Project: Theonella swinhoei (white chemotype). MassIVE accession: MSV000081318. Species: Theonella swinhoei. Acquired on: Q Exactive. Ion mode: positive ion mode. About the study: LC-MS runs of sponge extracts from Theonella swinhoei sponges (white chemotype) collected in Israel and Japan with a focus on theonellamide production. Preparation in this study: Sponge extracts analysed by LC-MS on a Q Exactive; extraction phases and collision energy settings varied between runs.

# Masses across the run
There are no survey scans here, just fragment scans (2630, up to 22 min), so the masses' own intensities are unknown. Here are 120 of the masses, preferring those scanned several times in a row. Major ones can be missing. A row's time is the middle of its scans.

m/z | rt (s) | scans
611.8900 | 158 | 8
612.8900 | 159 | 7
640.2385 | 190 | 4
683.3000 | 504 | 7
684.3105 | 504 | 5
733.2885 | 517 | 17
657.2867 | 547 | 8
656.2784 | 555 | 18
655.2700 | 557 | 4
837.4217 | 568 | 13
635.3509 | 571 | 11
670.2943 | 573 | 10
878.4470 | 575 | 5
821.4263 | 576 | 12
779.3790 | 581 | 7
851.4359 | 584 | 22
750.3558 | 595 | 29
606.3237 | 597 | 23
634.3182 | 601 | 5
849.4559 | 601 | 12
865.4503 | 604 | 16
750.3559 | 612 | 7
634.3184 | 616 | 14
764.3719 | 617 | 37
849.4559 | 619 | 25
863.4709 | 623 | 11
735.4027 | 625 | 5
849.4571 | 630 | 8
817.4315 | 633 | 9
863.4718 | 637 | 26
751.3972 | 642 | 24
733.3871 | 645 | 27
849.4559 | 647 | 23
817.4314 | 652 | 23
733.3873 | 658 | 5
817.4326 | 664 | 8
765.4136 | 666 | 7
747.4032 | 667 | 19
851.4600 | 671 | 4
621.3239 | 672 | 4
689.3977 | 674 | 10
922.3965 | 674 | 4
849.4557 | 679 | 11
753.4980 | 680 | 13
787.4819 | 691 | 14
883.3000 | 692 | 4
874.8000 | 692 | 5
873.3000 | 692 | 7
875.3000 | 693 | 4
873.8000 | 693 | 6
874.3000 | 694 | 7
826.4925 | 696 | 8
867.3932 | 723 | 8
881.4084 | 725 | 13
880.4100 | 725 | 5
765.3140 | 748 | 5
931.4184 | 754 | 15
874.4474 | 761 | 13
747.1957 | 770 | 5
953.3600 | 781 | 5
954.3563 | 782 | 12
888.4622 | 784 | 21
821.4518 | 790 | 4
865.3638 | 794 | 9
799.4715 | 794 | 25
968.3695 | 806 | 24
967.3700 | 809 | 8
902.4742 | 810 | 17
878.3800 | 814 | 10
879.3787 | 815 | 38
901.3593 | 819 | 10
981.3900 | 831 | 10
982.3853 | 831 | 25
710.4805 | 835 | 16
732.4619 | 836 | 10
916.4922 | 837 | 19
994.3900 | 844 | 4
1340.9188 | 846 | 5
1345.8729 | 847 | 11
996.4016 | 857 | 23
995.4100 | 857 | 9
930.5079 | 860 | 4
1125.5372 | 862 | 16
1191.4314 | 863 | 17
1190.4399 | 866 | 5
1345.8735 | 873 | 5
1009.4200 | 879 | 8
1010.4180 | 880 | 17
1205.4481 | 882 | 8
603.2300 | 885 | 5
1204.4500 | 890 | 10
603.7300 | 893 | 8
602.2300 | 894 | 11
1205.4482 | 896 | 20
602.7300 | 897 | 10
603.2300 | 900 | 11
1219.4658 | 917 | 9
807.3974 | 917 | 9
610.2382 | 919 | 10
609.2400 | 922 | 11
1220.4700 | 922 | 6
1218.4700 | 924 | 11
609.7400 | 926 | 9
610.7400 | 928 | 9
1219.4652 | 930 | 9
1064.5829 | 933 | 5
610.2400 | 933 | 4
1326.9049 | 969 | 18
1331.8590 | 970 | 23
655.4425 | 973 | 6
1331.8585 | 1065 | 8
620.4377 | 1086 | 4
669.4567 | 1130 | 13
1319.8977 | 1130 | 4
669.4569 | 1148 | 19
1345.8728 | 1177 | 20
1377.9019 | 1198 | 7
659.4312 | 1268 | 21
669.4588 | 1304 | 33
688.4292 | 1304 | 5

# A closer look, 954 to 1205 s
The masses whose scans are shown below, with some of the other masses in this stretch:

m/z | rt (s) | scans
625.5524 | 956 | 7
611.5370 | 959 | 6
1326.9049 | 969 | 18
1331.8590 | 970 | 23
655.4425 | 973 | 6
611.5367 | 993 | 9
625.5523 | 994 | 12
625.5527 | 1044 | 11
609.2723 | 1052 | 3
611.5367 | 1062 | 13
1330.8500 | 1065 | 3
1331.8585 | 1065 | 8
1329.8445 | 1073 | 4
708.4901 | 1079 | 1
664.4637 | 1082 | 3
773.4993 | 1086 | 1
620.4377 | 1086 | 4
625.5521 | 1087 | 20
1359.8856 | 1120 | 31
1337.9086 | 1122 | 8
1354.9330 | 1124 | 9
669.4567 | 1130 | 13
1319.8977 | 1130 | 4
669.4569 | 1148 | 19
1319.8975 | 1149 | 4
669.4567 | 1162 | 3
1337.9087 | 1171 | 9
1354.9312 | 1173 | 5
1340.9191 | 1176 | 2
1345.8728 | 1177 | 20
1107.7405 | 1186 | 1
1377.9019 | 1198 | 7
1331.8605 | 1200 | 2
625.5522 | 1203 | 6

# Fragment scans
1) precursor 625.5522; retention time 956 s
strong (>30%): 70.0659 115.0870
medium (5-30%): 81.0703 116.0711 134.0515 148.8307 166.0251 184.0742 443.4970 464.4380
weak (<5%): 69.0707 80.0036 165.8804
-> Likely formula C37H72N2O5 ([M+H]+, ion C37H73N2O5+).
Possible structures for C37H72N2O5 [M+H]+ (probability): Ornithine-containing lipid, CC(C)CCCCCCCCCCCC(=O)OC(CCCCCCCCCCCC(C)C)CC(=O)NC(CCCN)C(=O)O 0.13 | 5-amino-2-(9-decanoyloxydocosanoylamino)pentanoic acid, CCCCCCCCCCCCCC(CCCCCCCC(=O)NC(CCCN)C(=O)O)OC(=O)CCCCCCCCC 0.03 | CCCCCCCCCCCCCCCC(=O)OC(CCCCCCCC)CCCCCCC(=O)NC(CCCN)C(=O)O 0.03 | other 0.81
Peak formulas, by exact mass: 116.0711 C5H10NO2+ | 115.0870 C5H11N2O+ | 81.0703 C6H9+ | 70.0659 C4H8N+ | 69.0707 C5H9+

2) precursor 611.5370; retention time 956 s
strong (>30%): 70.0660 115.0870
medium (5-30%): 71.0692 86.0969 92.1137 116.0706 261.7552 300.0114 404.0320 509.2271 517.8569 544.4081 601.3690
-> Likely formula C36H70N2O5 ([M+H]+, ion C36H71N2O5+). This scan alone may not settle the call.
Peak formulas, by exact mass: 116.0706 C5H10NO2+ | 115.0870 C5H11N2O+ | 86.0969 C5H12N+ | 70.0660 C4H8N+

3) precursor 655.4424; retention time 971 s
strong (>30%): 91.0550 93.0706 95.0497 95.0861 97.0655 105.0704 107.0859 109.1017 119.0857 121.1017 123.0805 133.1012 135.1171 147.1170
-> Formula candidates: C36H63O10+, score 0.58. If right, neutral C36H62O10, [M+H]+. Under C36H63O10+: fragments: 147.1170 C11H15+, 135.1171 C10H15+, 133.1012 C10H13+, 123.0805 C8H11O+, 121.1017 C9H13+, 119.0857 C9H11+, 109.1017 C8H13+, 107.0859 C8H11+, 105.0704 C8H9+, 97.0655 C6H9O+, 95.0861 C7H11+, 95.0497 C6H7O+, 93.0706 C7H9+, 91.0550 C7H7+.

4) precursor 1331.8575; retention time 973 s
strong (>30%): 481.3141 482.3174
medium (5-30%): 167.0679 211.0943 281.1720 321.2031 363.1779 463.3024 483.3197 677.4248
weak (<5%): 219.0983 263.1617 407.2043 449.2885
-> Best ion formula, uncertain: C72H124NaO20+.
Peak formulas, by exact mass: 463.3024 C34H39O+ | 407.2043 C20H32NaO7+ | 363.1779 C18H28NaO6+ | 211.0943 C9H16NaO4+ | 167.0679 C7H12NaO3+

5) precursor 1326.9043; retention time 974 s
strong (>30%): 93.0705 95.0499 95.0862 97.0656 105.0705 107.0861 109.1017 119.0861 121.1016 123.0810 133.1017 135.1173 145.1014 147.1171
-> By mass alone: 147.1171 C11H15+, 145.1014 C11H13+, 135.1173 C10H15+, 133.1017 C10H13+, 123.0810 C8H11O+, 121.1016 C9H13+, 119.0861 C9H11+, 109.1017 C8H13+, 107.0861 C8H11+, 105.0705 C8H9+, 97.0656 C6H9O+, 95.0862 C7H11+, 95.0499 C6H7O+, 93.0705 C7H9+.

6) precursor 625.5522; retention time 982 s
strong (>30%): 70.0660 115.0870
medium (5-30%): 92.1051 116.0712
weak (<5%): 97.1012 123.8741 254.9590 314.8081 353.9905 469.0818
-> Likely formula C37H72N2O5 ([M+H]+, ion C37H73N2O5+).
Possible structures for C37H72N2O5 [M+H]+ (probability): Ornithine-containing lipid, CC(C)CCCCCCCCCCCC(=O)OC(CCCCCCCCCCCC(C)C)CC(=O)NC(CCCN)C(=O)O 0.13 | 5-amino-2-(9-decanoyloxydocosanoylamino)pentanoic acid, CCCCCCCCCCCCCC(CCCCCCCC(=O)NC(CCCN)C(=O)O)OC(=O)CCCCCCCCC 0.03 | CCCCCCCCCCCCCCCC(=O)OC(CCCCCCCC)CCCCCCC(=O)NC(CCCN)C(=O)O 0.03 | other 0.81
Peak formulas, by exact mass: 116.0712 C5H10NO2+ | 115.0870 C5H11N2O+ | 70.0660 C4H8N+

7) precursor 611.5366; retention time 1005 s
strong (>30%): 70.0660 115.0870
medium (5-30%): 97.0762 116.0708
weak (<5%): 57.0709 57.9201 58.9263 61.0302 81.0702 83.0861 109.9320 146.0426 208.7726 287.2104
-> Ion formula C36H71N2O5+; adduct and structure open. Class: Carboxylic acids and derivatives.
Peak formulas, by exact mass: 116.0708 C5H10NO2+ | 115.0870 C5H11N2O+ | 97.0762 C5H9N2+ | 81.0702 C6H9+ | 70.0660 C4H8N+

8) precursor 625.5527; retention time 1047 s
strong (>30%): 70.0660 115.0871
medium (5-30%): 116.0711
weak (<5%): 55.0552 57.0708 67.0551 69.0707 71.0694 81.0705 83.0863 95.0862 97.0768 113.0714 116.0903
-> Likely formula C37H72N2O5 ([M+H]+, ion C37H73N2O5+).
Possible structures for C37H72N2O5 [M+H]+ (probability): Ornithine-containing lipid, CC(C)CCCCCCCCCCCC(=O)OC(CCCCCCCCCCCC(C)C)CC(=O)NC(CCCN)C(=O)O 0.13 | 5-amino-2-(9-decanoyloxydocosanoylamino)pentanoic acid, CCCCCCCCCCCCCC(CCCCCCCC(=O)NC(CCCN)C(=O)O)OC(=O)CCCCCCCCC 0.03 | CCCCCCCCCCCCCCCC(=O)OC(CCCCCCCC)CCCCCCC(=O)NC(CCCN)C(=O)O 0.03 | other 0.81
Peak formulas, by exact mass: 116.0711 C5H10NO2+ | 115.0871 C5H11N2O+ | 97.0768 C5H9N2+ | 95.0862 C7H11+ | 83.0863 C6H11+ | 70.0660 C4H8N+ | 69.0707 C5H9+

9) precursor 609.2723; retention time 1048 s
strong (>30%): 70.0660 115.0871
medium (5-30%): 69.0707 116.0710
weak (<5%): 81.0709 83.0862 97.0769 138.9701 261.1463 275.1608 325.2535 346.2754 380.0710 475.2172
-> By mass alone: 116.0710 C5H10NO2+, 115.0871 C5H11N2O+, 70.0660 C4H8N+, 69.0707 C5H9+. Commonly read as 70.0660 (proline immonium), though other structures fit.

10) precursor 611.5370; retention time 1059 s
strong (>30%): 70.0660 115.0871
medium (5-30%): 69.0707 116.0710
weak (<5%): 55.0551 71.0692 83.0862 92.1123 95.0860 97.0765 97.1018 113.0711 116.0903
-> Ion formula C36H71N2O5+; adduct and structure open.
Peak formulas, by exact mass: 116.0710 C5H10NO2+ | 115.0871 C5H11N2O+ | 97.0765 C5H9N2+ | 83.0862 C6H11+ | 70.0660 C4H8N+ | 69.0707 C5H9+

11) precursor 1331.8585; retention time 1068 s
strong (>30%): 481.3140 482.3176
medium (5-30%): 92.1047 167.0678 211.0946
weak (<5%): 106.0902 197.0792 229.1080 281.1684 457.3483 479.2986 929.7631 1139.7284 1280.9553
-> Best ion formula, uncertain: C72H124NaO20+.
Peak formulas, by exact mass: 1139.7284 C63H104NaO16+ | 211.0946 C9H16NaO4+ | 197.0792 C8H14NaO4+ | 167.0678 C7H12NaO3+

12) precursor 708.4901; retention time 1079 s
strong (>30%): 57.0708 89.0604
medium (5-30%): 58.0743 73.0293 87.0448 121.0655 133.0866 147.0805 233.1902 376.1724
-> [M+NH4]+ of C36H66O12, probably Octoxynol-11, CC(C)(C)CC(C)(C)c1ccc(OCCOCCOCCOCCOCCOCCOCCOCCOCCOCCOCCO)cc1. Class: Benzene and substituted derivatives.
Possible structures for C36H66O12 [M+NH4]+ (probability): Octoxynol-11, CC(C)(C)CC(C)(C)c1ccc(OCCOCCOCCOCCOCCOCCOCCOCCOCCOCCOCCO)cc1 0.73 | CCCCCCCCc1ccc(OCCOCCOCCOCCOCCOCCOCCOCCOCCOCCOCCO)cc1 0.03 | other 0.24
Peak formulas, by exact mass: 233.1902 C16H25O+ from *CCOc1ccc(C(C)(C)CC(C)(C)C)cc1 | 147.0805 C10H11O+ | 133.0866 C6H13O3+ from *CCOCCOCCO | 121.0655 C8H9O+ | 89.0604 C4H9O2+ from *CCOCCO | 87.0448 C4H7O2+ | 73.0293 C3H5O2+ | 57.0708 C4H9+ from *C(C)(C)C

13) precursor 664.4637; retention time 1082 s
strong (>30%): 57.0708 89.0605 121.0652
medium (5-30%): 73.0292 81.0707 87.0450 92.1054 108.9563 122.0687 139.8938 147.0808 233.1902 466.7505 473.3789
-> [M+NH4]+ of C34H62O11; best candidate, uncertain: Oxtoxynol-10, CC(C)(C)CC(C)(C)c1ccc(OCCOCCOCCOCCOCCOCCOCCOCCOCCOCCO)cc1.
Possible structures for C34H62O11 [M+NH4]+ (probability): Oxtoxynol-10, CC(C)(C)CC(C)(C)c1ccc(OCCOCCOCCOCCOCCOCCOCCOCCOCCOCCO)cc1 0.59 | CCCCCC(C)(C)c1ccc(OCCOCCOCCOCCOCCOCCOCCOCCOCCOCCO)cc1 0.04 | other 0.37
Peak formulas, by exact mass: 233.1902 C16H25O+ | 147.0808 C10H11O+ | 121.0652 C8H9O+ | 89.0605 C4H9O2+ | 87.0450 C4H7O2+ | 81.0707 C6H9+ | 73.0292 C3H5O2+ | 57.0708 C4H9+

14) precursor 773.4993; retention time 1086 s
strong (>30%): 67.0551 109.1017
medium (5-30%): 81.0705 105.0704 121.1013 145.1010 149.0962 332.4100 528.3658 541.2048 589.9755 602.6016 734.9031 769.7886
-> [M+H]+ of C48H68O8; best candidate, uncertain: 19'-Hexanoyloxyfucoxanthin, CCCCCC(=O)OCC(C=C=C1C(C)(C)CC(OC(C)=O)CC1(C)O)=CC=CC(C)=CC=CC=C(C)C=CC=C(C)C(=O)CC12OC1(C)CC(O)CC2(C)C. Class: Prenol lipids.
Possible structures for C48H68O8 [M+H]+ (probability): 19'-Hexanoyloxyfucoxanthin, CCCCCC(=O)OCC(C=C=C1C(C)(C)CC(OC(C)=O)CC1(C)O)=CC=CC(C)=CC=CC=C(C)C=CC=C(C)C(=O)CC12OC1(C)CC(O)CC2(C)C 0.66 | other 0.34
Peak formulas, by exact mass: 149.0962 C10H13O+ | 145.1010 C11H13+ | 121.1013 C9H13+ | 109.1017 C8H13+ | 105.0704 C8H9+ | 81.0705 C6H9+ | 67.0551 C5H7+

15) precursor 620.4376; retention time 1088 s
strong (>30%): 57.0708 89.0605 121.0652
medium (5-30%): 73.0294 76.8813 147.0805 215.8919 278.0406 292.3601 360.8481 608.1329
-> Likely formula C32H58O10 ([M+NH4]+, ion C32H62NO10+). Class: Benzene and substituted derivatives.
Possible structures for C32H58O10 [M+NH4]+ (probability): Igepal CA, CC(C)(C)CC(C)(C)c1ccc(OCCOCCOCCOCCOCCOCCOCCOCCOCCO)cc1 0.45 | CCCCCCCCc1ccc(OCCOCCOCCOCCOCCOCCOCCOCCOCCO)cc1 0.04 | other 0.51
Peak formulas, by exact mass: 147.0805 C10H11O+ | 121.0652 C8H9O+ | 89.0605 C4H9O2+ | 73.0294 C3H5O2+ | 57.0708 C4H9+

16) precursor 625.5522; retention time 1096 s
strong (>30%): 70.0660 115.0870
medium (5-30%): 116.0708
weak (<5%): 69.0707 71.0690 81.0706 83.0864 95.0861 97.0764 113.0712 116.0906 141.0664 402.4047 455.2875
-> Likely formula C37H72N2O5 ([M+H]+, ion C37H73N2O5+).
Possible structures for C37H72N2O5 [M+H]+ (probability): Ornithine-containing lipid, CC(C)CCCCCCCCCCCC(=O)OC(CCCCCCCCCCCC(C)C)CC(=O)NC(CCCN)C(=O)O 0.13 | 5-amino-2-(9-decanoyloxydocosanoylamino)pentanoic acid, CCCCCCCCCCCCCC(CCCCCCCC(=O)NC(CCCN)C(=O)O)OC(=O)CCCCCCCCC 0.03 | CCCCCCCCCCCCCCCC(=O)OC(CCCCCCCC)CCCCCCC(=O)NC(CCCN)C(=O)O 0.03 | other 0.81
Peak formulas, by exact mass: 116.0708 C5H10NO2+ | 115.0870 C5H11N2O+ | 113.0712 C5H9N2O+ | 95.0861 C7H11+ | 70.0660 C4H8N+ | 69.0707 C5H9+

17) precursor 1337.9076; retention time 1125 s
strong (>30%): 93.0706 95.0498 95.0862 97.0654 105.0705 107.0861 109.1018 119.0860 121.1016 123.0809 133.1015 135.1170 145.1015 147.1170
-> Best ion formula, uncertain: C74H129O20+.
Possible structures for C74H128O20 [M+H]+ (probability): Misakinolide A, COC1CC(C)OC(CCC(C)C(O)C(C)C2OC(=O)C(C)=CCC(O)CC3C=CCC(CC(OC)C(C)C(O)CC(O)C(C)C(C(C)C(O)C(C)CCC4CC(OC)CC(C)O4)OC(=O)C(C)=CCC(O)CC4C=CCC(CC(OC)C(C)C(O)CC(O)C2C)O4)O3)C1 0.14 | other 0.86
Peak formulas, by exact mass: 147.1170 C11H15+ | 145.1015 C11H13+ | 135.1170 C10H15+ | 133.1015 C10H13+ | 123.0809 C8H11O+ | 121.1016 C9H13+ | 119.0860 C9H11+ | 109.1018 C8H13+ | 107.0861 C8H11+ | 105.0705 C8H9+ | 97.0654 C6H9O+ | 95.0862 C7H11+ | 95.0498 C6H7O+ | 93.0706 C7H9+

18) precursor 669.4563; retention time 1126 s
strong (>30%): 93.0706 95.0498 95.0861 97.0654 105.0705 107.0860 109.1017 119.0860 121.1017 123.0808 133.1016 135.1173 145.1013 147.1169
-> Formula candidates: C37H65O10+, score 0.72. If right, neutral C37H64O10, [M+H]+. Under C37H65O10+: fragments: 147.1169 C11H15+, 145.1013 C11H13+, 135.1173 C10H15+, 133.1016 C10H13+, 123.0808 C8H11O+, 121.1017 C9H13+, 119.0860 C9H11+, 109.1017 C8H13+, 107.0860 C8H11+, 105.0705 C8H9+, 97.0654 C6H9O+, 95.0861 C7H11+, 95.0498 C6H7O+, 93.0706 C7H9+.

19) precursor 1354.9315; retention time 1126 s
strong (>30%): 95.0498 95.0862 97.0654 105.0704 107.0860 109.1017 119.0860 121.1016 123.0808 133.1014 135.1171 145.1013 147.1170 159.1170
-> Likely formula C74H128O20 ([M+NH4]+, ion C74H132NO20+).
Possible structures for C74H128O20 [M+NH4]+ (probability): Misakinolide A, COC1CC(C)OC(CCC(C)C(O)C(C)C2OC(=O)C(C)=CCC(O)CC3C=CCC(CC(OC)C(C)C(O)CC(O)C(C)C(C(C)C(O)C(C)CCC4CC(OC)CC(C)O4)OC(=O)C(C)=CCC(O)CC4C=CCC(CC(OC)C(C)C(O)CC(O)C2C)O4)O3)C1 0.26 | COC1CC(C)OC(CCC(C)C(O)C(C)C2OC(=O)C(C)=CCC(O)CC3C=CCC(CC(OC)C(C)C(O)CC(O)C(C)C(O)C(C)C(C(C)CCC4CC(OC)CC(C)O4)OC(=O)C(C)=CCC(O)CC4C=CCC(CC(OC)C(C)C(O)CC(O)C2C)O4)O3)C1 0.04 | COC1CC(C)OC(CCC(C)C(O)C(C)C2OC(=O)C(C)=CCC(O)CC3C=CCC(CC(OC)C(C)C(O)CC(O)C(C)C(C(C)C(O)C(C)CCC4CC(OC)CC(C)O4)OC(=O)C(C)=CCC(O)CC4C=CCC(CC(CO)C(C)C(O)CC(O)C2C)O4)O3)C1 0.03 | other 0.67
Peak formulas, by exact mass: 159.1170 C12H15+ | 147.1170 C11H15+ | 145.1013 C11H13+ | 135.1171 C10H15+ | 133.1014 C10H13+ | 123.0808 C8H11O+ | 121.1016 C9H13+ | 119.0860 C9H11+ | 109.1017 C8H13+ | 107.0860 C8H11+ | 105.0704 C8H9+ | 97.0654 C6H9O+ | 95.0862 C7H11+ | 95.0498 C6H7O+

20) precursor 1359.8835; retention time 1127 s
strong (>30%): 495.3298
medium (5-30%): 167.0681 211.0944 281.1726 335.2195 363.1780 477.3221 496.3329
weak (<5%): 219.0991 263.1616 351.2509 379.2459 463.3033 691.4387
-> Best ion formula, uncertain: C74H128NaO20+.
Peak formulas, by exact mass: 363.1780 C18H28NaO6+ | 335.2195 C18H32NaO4+ | 281.1726 C14H26NaO4+ | 211.0944 C9H16NaO4+ | 167.0681 C7H12NaO3+

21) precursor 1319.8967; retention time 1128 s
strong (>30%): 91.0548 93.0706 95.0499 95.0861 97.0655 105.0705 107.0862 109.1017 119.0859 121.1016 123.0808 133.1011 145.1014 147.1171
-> By mass alone: 147.1171 C11H15+, 145.1014 C11H13+, 133.1011 C10H13+, 123.0808 C8H11O+, 121.1016 C9H13+, 119.0859 C9H11+, 109.1017 C8H13+, 107.0862 C8H11+, 105.0705 C8H9+, 97.0655 C6H9O+, 95.0861 C7H11+, 95.0499 C6H7O+, 93.0706 C7H9+, 91.0548 C7H7+. Commonly read as 91.0548 (benzyl or tropylium), though other structures fit.

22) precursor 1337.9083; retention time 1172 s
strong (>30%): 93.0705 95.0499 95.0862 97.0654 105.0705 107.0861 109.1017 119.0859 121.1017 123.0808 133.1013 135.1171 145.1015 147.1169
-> Best ion formula, uncertain: C74H129O20+.
Possible structures for C74H128O20 [M+H]+ (probability): Misakinolide A, COC1CC(C)OC(CCC(C)C(O)C(C)C2OC(=O)C(C)=CCC(O)CC3C=CCC(CC(OC)C(C)C(O)CC(O)C(C)C(C(C)C(O)C(C)CCC4CC(OC)CC(C)O4)OC(=O)C(C)=CCC(O)CC4C=CCC(CC(OC)C(C)C(O)CC(O)C2C)O4)O3)C1 0.14 | other 0.86
Peak formulas, by exact mass: 147.1169 C11H15+ | 145.1015 C11H13+ | 135.1171 C10H15+ | 133.1013 C10H13+ | 123.0808 C8H11O+ | 121.1017 C9H13+ | 119.0859 C9H11+ | 109.1017 C8H13+ | 107.0861 C8H11+ | 105.0705 C8H9+ | 97.0654 C6H9O+ | 95.0862 C7H11+ | 95.0499 C6H7O+ | 93.0705 C7H9+

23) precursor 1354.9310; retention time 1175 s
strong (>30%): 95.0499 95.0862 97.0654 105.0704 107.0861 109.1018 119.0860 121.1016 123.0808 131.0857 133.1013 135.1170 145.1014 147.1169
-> Likely formula C74H128O20 ([M+NH4]+, ion C74H132NO20+).
Possible structures for C74H128O20 [M+NH4]+ (probability): Misakinolide A, COC1CC(C)OC(CCC(C)C(O)C(C)C2OC(=O)C(C)=CCC(O)CC3C=CCC(CC(OC)C(C)C(O)CC(O)C(C)C(C(C)C(O)C(C)CCC4CC(OC)CC(C)O4)OC(=O)C(C)=CCC(O)CC4C=CCC(CC(OC)C(C)C(O)CC(O)C2C)O4)O3)C1 0.26 | COC1CC(C)OC(CCC(C)C(O)C(C)C2OC(=O)C(C)=CCC(O)CC3C=CCC(CC(OC)C(C)C(O)CC(O)C(C)C(O)C(C)C(C(C)CCC4CC(OC)CC(C)O4)OC(=O)C(C)=CCC(O)CC4C=CCC(CC(OC)C(C)C(O)CC(O)C2C)O4)O3)C1 0.04 | COC1CC(C)OC(CCC(C)C(O)C(C)C2OC(=O)C(C)=CCC(O)CC3C=CCC(CC(OC)C(C)C(O)CC(O)C(C)C(C(C)C(O)C(C)CCC4CC(OC)CC(C)O4)OC(=O)C(C)=CCC(O)CC4C=CCC(CC(CO)C(C)C(O)CC(O)C2C)O4)O3)C1 0.03 | other 0.67
Peak formulas, by exact mass: 147.1169 C11H15+ | 145.1014 C11H13+ | 135.1170 C10H15+ | 133.1013 C10H13+ | 131.0857 C10H11+ | 123.0808 C8H11O+ | 121.1016 C9H13+ | 119.0860 C9H11+ | 109.1018 C8H13+ | 107.0861 C8H11+ | 105.0704 C8H9+ | 97.0654 C6H9O+ | 95.0862 C7H11+ | 95.0499 C6H7O+

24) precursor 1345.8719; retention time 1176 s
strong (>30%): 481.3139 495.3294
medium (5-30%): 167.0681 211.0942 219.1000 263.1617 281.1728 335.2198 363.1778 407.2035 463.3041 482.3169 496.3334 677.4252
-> Likely formula C73H126O20 ([M+Na]+, ion C73H126NaO20+).
Possible structures for C73H126O20 [M+Na]+ (probability): COC1CC(C)OC(CCC(C)C(O)C(C)C2OC(=O)C(C)=CCC(O)CC3C=CCC(CC(OC)C(C)C(O)CC(O)C(C)C(C(C)C(O)C(C)CCC4CC(OC)CC(C)O4)OC(=O)C(C)=CCC(O)CC4C=CCC(CC(OC)CC(O)CC(O)C2C)O4)O3)C1 0.16 | bistheonellide C, COC1CC(C)OC(CCC(C)C(O)C(C)C2OC(=O)C(C)=CCC(O)CC3C=CCC(CC(OC)C(C)C(O)CC(O)C(C)C(C(C)C(O)C(C)CCC4CC(OC)CC(C)O4)OC(=O)C(C)=CCC(O)CC4C=CCC(CC(O)C(C)C(O)CC(O)C2C)O4)O3)C1 0.05 | COC1CC(C)OC(CCC(C)C(O)C(C)C2CC(O)CC(O)C(C)C(OC)CC3CC=CC(CC(O)CC=C(C)C(=O)OC(C(C)C(O)C(C)CCC4CC(OC)CC(C)O4)C(C)C(O)CC(O)C(C)C(OC)CC4CC=CC(CC(O)CC=C(C)C(=O)O2)O4)O3)C1 (in silico) 0.04 | other 0.75
Peak formulas, by exact mass: 463.3041 C25H44NaO6+ | 407.2035 C29H27O2+ | 363.1778 C18H28NaO6+ | 335.2198 C18H32NaO4+ | 281.1728 C14H26NaO4+ | 263.1617 C14H24NaO3+ | 219.1000 C11H16NaO3+ | 211.0942 C9H16NaO4+ | 167.0681 C7H12NaO3+

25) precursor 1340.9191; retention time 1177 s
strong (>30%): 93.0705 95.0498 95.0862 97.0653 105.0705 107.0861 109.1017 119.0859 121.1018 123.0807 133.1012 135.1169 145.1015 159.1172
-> Elutes with scan 24, and the two masses fit one molecule, C73H126O20, as [M+Na]+ there and [M+NH4]+ here. So this ion is probably C73H130NO20+.
Peak formulas, by exact mass: 159.1172 C12H15+ | 145.1015 C11H13+ | 135.1169 C10H15+ | 133.1012 C10H13+ | 123.0807 C8H11O+ | 121.1018 C9H13+ | 119.0859 C9H11+ | 109.1017 C8H13+ | 107.0861 C8H11+ | 105.0705 C8H9+ | 97.0653 C6H9O+ | 95.0862 C7H11+ | 95.0498 C6H7O+ | 93.0705 C7H9+

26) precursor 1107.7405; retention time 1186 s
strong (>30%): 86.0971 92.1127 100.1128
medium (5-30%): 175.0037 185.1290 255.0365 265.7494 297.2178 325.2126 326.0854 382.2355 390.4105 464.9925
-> By mass alone: 100.1128 C6H14N+, 86.0971 C5H12N+. Commonly read as 86.0971 (leucine or isoleucine immonium), though other structures fit.

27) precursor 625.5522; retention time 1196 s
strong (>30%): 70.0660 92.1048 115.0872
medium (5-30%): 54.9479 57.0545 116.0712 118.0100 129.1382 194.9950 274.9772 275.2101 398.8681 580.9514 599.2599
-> Likely formula C37H72N2O5 ([M+H]+, ion C37H73N2O5+). This scan alone may not settle the call.
Possible structures for C37H72N2O5 [M+H]+ (probability): Ornithine-containing lipid, CC(C)CCCCCCCCCCCC(=O)OC(CCCCCCCCCCCC(C)C)CC(=O)NC(CCCN)C(=O)O 0.16 | CCCCCCCCCCCCCCC(CC(=O)NC(CCCN)C(=O)O)OC(=O)CCCCCCCCCCCC(C)C (in silico) 0.04 | other 0.80
Peak formulas, by exact mass: 129.1382 C7H17N2+ | 116.0712 C5H10NO2+ | 115.0872 C5H11N2O+ | 70.0660 C4H8N+

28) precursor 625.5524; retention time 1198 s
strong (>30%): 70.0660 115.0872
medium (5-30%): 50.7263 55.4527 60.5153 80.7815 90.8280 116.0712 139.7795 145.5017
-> Likely formula C37H72N2O5 ([M+H]+, ion C37H73N2O5+).
Possible structures for C37H72N2O5 [M+H]+ (probability): Ornithine-containing lipid, CC(C)CCCCCCCCCCCC(=O)OC(CCCCCCCCCCCC(C)C)CC(=O)NC(CCCN)C(=O)O 0.13 | 5-amino-2-(9-decanoyloxydocosanoylamino)pentanoic acid, CCCCCCCCCCCCCC(CCCCCCCC(=O)NC(CCCN)C(=O)O)OC(=O)CCCCCCCCC 0.03 | CCCCCCCCCCCCCCCC(=O)OC(CCCCCCCC)CCCCCCC(=O)NC(CCCN)C(=O)O 0.03 | other 0.81
Peak formulas, by exact mass: 116.0712 C5H10NO2+ | 115.0872 C5H11N2O+ | 70.0660 C4H8N+

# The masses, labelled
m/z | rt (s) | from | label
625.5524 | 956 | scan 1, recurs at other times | probably C37H72N2O5 [M+H]+ (perhaps background, or a peak's tail)
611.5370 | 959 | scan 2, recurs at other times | probably C36H70N2O5 [M+H]+ (perhaps background, or a peak's tail)
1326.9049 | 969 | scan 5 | unassigned
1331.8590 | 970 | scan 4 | tentatively C72H124NaO20+
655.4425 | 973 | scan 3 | unassigned
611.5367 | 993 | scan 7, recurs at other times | C36H71N2O5+ (perhaps background, or a peak's tail)
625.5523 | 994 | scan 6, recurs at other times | probably C37H72N2O5 [M+H]+ (perhaps background, or a peak's tail)
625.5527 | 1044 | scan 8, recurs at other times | probably C37H72N2O5 [M+H]+ (perhaps background, or a peak's tail)
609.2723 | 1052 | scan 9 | unassigned
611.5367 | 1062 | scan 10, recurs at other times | C36H71N2O5+ (perhaps background, or a peak's tail)
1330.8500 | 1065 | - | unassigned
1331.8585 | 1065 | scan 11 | tentatively C72H124NaO20+
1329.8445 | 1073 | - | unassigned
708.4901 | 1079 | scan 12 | likely Octoxynol-11, C36H66O12 [M+NH4]+, usually a lab contaminant
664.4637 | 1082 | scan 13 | tentatively Oxtoxynol-10, C34H62O11 [M+NH4]+, usually a lab contaminant
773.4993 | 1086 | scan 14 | tentatively 19'-Hexanoyloxyfucoxanthin, C48H68O8 [M+H]+
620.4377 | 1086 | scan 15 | probably C32H58O10 [M+NH4]+
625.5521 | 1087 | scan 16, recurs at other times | probably C37H72N2O5 [M+H]+ (perhaps background, or a peak's tail)
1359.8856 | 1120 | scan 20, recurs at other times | tentatively C74H128NaO20+ (perhaps background, or a peak's tail)
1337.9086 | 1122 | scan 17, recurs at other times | tentatively C74H129O20+ (perhaps background, or a peak's tail)
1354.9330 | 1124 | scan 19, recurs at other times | probably C74H128O20 [M+NH4]+ (perhaps background, or a peak's tail)
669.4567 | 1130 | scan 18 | unassigned
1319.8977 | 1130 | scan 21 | unassigned
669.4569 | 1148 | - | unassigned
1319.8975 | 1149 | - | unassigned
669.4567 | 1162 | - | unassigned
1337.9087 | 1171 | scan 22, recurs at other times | tentatively C74H129O20+ (perhaps background, or a peak's tail)
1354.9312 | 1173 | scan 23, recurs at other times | probably C74H128O20 [M+NH4]+ (perhaps background, or a peak's tail)
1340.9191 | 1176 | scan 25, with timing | probably [M+NH4]+ of the molecule that gives 1345.8728 (C73H126O20)
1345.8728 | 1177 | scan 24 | probably C73H126O20 [M+Na]+
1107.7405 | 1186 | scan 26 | unassigned
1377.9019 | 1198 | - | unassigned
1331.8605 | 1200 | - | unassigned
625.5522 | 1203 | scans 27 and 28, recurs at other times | probably C37H72N2O5 [M+H]+ (perhaps background, or a peak's tail)

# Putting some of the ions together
- At 1177 s, 2 masses probably come from one molecule, C73H126O20: 1345.8728 [M+Na]+ and 1340.9191 [M+NH4]+.